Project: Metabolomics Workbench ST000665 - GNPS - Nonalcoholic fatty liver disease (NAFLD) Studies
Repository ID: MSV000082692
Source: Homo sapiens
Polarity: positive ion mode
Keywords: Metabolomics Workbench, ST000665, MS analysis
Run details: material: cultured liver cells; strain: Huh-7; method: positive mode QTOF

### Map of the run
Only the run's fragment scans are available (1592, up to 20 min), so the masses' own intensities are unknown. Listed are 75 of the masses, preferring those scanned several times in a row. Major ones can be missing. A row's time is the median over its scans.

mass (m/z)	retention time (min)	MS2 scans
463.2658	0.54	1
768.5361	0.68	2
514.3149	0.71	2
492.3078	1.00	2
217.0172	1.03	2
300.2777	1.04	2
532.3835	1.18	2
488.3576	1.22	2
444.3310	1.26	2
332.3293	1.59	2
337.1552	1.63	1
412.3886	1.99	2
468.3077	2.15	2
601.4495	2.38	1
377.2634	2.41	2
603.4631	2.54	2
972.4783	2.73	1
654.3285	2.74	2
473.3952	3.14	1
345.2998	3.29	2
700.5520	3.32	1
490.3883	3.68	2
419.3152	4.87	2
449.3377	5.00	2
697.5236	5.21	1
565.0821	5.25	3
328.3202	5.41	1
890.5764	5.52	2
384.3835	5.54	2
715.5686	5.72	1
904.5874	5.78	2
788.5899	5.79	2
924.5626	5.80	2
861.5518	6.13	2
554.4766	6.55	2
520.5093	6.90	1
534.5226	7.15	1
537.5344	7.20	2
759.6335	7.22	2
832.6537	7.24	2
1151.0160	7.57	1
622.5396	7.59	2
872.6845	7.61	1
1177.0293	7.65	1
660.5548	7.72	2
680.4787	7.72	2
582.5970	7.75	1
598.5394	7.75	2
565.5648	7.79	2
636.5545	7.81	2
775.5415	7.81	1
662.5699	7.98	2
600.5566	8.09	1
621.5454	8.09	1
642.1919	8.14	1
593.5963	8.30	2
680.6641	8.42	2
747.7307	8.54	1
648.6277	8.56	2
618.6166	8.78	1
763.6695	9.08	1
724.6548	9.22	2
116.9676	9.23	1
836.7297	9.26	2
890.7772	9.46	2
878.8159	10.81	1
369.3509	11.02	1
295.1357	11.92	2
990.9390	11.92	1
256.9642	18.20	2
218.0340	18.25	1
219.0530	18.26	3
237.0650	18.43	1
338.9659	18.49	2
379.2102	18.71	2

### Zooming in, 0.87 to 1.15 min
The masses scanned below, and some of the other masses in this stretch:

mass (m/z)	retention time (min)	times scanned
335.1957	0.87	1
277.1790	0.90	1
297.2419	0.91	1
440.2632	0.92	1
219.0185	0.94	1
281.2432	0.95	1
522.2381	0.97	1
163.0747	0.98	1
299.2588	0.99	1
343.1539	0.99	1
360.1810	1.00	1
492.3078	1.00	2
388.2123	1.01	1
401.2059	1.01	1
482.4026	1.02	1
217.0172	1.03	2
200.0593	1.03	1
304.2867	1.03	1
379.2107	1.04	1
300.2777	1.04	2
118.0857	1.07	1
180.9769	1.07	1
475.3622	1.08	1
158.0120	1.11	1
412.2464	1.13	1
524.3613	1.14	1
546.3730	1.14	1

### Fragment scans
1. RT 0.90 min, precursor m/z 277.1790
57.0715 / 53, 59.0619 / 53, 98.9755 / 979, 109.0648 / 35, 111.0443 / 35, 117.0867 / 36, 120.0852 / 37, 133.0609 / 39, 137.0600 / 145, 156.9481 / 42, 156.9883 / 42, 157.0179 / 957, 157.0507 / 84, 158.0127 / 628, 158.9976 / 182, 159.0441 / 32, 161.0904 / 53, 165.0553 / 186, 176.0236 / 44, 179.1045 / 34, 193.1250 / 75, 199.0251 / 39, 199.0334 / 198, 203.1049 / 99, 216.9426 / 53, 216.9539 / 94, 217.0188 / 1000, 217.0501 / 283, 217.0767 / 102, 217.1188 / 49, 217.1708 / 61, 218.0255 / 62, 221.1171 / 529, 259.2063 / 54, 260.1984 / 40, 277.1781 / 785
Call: Best ion formula, uncertain: C17H25O3+. This scan alone may not settle the call. Some main peaks are unassigned, so the spectrum may be mixed.

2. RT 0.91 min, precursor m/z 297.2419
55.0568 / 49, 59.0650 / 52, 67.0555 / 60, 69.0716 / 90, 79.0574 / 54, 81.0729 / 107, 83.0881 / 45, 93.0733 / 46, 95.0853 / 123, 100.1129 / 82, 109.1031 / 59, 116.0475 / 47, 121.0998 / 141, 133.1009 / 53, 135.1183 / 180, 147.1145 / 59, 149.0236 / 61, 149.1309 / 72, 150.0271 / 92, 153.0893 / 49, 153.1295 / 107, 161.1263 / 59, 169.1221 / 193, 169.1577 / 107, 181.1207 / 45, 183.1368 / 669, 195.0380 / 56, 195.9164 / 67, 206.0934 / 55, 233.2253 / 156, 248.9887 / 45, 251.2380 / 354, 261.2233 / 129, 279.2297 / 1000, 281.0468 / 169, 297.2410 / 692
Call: Composition C18H33O3+; not identified further. This scan alone may not settle the call.

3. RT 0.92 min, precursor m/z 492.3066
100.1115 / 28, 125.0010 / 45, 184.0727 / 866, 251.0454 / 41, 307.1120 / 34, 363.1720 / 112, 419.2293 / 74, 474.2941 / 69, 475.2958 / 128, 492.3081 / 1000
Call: Tentatively the lipid LPC 16:2 (C24H46NO7P, [M+H]+). Confidence 0.54.
Peak assignments: 492.3081 = C24H47NO7P+ (precursor) | 251.0454 = C12H12O4P+ | 184.0727 = C5H15NO4P+

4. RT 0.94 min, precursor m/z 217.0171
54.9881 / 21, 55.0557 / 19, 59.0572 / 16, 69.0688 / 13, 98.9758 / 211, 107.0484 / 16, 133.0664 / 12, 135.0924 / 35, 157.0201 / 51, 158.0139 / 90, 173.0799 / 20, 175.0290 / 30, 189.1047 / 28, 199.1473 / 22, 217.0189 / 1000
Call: Reads as iron adduct ion (FeC10H11NO+). Confidence 0.55.

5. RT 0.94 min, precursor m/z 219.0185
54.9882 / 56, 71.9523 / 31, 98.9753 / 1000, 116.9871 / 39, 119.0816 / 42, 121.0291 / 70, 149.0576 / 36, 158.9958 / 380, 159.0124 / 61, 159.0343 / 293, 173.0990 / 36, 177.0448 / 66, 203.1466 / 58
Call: Reads as metal adduct ion. Confidence 0.66.

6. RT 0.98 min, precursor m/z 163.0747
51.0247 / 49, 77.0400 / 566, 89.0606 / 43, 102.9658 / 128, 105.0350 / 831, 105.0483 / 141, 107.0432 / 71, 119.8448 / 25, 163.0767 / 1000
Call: Best ion formula, uncertain: C10H11O2+. May be an in-source fragment.

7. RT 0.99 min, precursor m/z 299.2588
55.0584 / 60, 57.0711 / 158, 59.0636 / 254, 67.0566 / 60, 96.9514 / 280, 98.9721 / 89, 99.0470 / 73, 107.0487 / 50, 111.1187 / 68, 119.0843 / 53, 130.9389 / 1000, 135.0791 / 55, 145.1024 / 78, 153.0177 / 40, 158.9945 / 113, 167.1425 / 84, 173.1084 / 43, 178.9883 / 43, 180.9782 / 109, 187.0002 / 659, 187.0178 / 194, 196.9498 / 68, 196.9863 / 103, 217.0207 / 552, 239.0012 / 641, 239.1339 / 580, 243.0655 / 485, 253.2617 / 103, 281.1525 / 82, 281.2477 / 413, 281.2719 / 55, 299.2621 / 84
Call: Best ion formula, uncertain: C18H35O3+. Some main peaks are unassigned, so the spectrum may be mixed.

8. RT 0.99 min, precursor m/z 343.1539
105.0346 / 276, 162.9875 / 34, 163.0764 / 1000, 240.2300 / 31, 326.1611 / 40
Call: Tentatively Di(propylene glycol) dibenzoate, CC(COCC(C)OC(=O)c1ccccc1)OC(=O)c1ccccc1 (C20H22O5, [M+H]+). This scan alone may not settle the call. Confidence 0.57.
Structure candidates for C20H22O5 [M+H]+, most likely first: Di(propylene glycol) dibenzoate, CC(COCC(C)OC(=O)c1ccccc1)OC(=O)c1ccccc1: 57% | 2-(2-benzoyloxypropoxy)propyl benzoate, CC(COC(=O)c1ccccc1)OCC(C)OC(=O)c1ccccc1: 10% | 3-(3-benzoyloxypropoxy)propyl benzoate, O=C(OCCCOCCCOC(=O)c1ccccc1)c1ccccc1: 9% | 2-(1-benzoyloxypropan-2-yloxy)propyl benzoate, CC(COC(=O)c1ccccc1)OC(C)COC(=O)c1ccccc1: 8% | other: 16%
Peak assignments: 163.0764 = C10H11O2+ | 105.0346 = C7H5O+

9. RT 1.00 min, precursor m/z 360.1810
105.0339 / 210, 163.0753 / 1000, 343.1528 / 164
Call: Comes out with scan 8, and together they fit one molecule, C20H22O5, as [M+H]+ there and [M+NH4]+ here. [M+NH4]+ of C20H22O5; a weak lead is Di(propylene glycol) dibenzoate, CC(COCC(C)OC(=O)c1ccccc1)OC(=O)c1ccccc1 or something close to it. Confidence 0.58.
Structure candidates for C20H22O5 [M+NH4]+, most likely first: Di(propylene glycol) dibenzoate, CC(COCC(C)OC(=O)c1ccccc1)OC(=O)c1ccccc1: 40% | 3-(3-benzoyloxypropoxy)propyl benzoate, O=C(OCCCOCCCOC(=O)c1ccccc1)c1ccccc1: 8% | 2-(2-benzoyloxypropoxy)propyl benzoate, CC(COC(=O)c1ccccc1)OCC(C)OC(=O)c1ccccc1: 4% | 2-(1-benzoyloxypropan-2-yloxy)propyl benzoate, CC(COC(=O)c1ccccc1)OC(C)COC(=O)c1ccccc1: 3% | other: 45%
Peak assignments: 343.1528 = C20H23O5+ loss of NH3 | 163.0753 = C10H11O2+ | 105.0339 = C7H5O+

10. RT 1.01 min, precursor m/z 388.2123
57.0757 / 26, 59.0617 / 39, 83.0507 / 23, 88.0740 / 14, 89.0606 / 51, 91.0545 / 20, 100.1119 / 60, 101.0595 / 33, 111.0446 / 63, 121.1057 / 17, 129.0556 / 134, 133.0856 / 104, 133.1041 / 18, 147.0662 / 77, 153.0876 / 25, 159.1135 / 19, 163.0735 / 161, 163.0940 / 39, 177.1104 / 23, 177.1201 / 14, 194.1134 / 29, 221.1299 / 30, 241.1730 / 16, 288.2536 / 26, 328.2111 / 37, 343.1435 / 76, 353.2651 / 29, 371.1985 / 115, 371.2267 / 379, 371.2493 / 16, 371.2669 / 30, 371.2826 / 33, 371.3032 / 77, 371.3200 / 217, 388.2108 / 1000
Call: By mass alone: 129.0556 C6H9O3+, 111.0446 C6H7O2+, 100.1119 C6H14N+, 91.0545 C7H7+, 89.0606 C4H9O2+.

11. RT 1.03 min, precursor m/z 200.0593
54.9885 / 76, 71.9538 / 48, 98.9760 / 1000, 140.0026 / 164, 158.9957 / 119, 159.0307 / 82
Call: Reads as calcium adduct ion (CaC7H14NO3+). Confidence 0.58.

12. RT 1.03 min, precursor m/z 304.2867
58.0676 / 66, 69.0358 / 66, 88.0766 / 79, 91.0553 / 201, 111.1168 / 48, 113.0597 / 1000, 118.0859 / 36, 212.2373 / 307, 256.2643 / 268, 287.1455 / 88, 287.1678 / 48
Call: By mass alone: 91.0553 C7H7+, 88.0766 C4H10NO+.

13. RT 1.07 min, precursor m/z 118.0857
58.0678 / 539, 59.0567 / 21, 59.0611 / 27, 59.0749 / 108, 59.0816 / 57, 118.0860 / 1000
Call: Composition C5H12NO2+; not identified further.

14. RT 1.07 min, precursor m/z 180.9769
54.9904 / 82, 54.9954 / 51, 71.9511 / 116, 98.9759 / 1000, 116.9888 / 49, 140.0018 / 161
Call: Reads as inorganic or metal-containing ion. Confidence 0.80.

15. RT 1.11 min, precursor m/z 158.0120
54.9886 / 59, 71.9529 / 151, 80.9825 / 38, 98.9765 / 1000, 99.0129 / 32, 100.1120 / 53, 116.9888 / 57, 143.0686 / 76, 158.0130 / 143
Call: Reads as inorganic or metal-containing ion. Confidence 0.80.

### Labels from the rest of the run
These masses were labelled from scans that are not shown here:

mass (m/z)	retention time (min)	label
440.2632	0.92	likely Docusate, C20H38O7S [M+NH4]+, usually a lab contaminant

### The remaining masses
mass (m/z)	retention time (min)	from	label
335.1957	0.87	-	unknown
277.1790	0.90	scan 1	tentatively C17H25O3+ (the spectrum may be mixed)
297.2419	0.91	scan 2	probably C18H33O3+
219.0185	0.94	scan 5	probably a metal adduct ion
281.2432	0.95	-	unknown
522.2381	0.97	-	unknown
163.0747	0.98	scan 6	tentatively C10H11O2+
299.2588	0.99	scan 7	tentatively C18H35O3+ (the spectrum may be mixed)
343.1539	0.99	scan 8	tentatively Di(propylene glycol) dibenzoate, C20H22O5 [M+H]+, usually a lab contaminant
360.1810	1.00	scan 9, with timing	probably [M+NH4]+ of the molecule that gives 343.1539 (tentatively Di(propylene glycol) dibenzoate), usually a lab contaminant
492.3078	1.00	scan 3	tentatively LPC 16:2, C24H46NO7P [M+H]+
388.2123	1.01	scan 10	unknown
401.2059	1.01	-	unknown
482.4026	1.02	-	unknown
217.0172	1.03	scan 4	probably an iron adduct ion
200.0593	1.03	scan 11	probably a calcium adduct ion
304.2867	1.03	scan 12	unknown
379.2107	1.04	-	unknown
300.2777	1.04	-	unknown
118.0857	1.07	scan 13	probably C5H12NO2+
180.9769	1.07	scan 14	probably an inorganic or metal-containing ion
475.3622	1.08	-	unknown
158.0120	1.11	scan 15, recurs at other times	probably an inorganic or metal-containing ion (perhaps background, or a peak's tail)
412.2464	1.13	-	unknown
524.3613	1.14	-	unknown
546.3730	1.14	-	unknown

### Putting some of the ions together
- At 0.99 min, 2 masses probably come from one molecule, tentatively Di(propylene glycol) dibenzoate (C20H22O5), usually a lab contaminant: 343.1539 [M+H]+ and 360.1810 [M+NH4]+.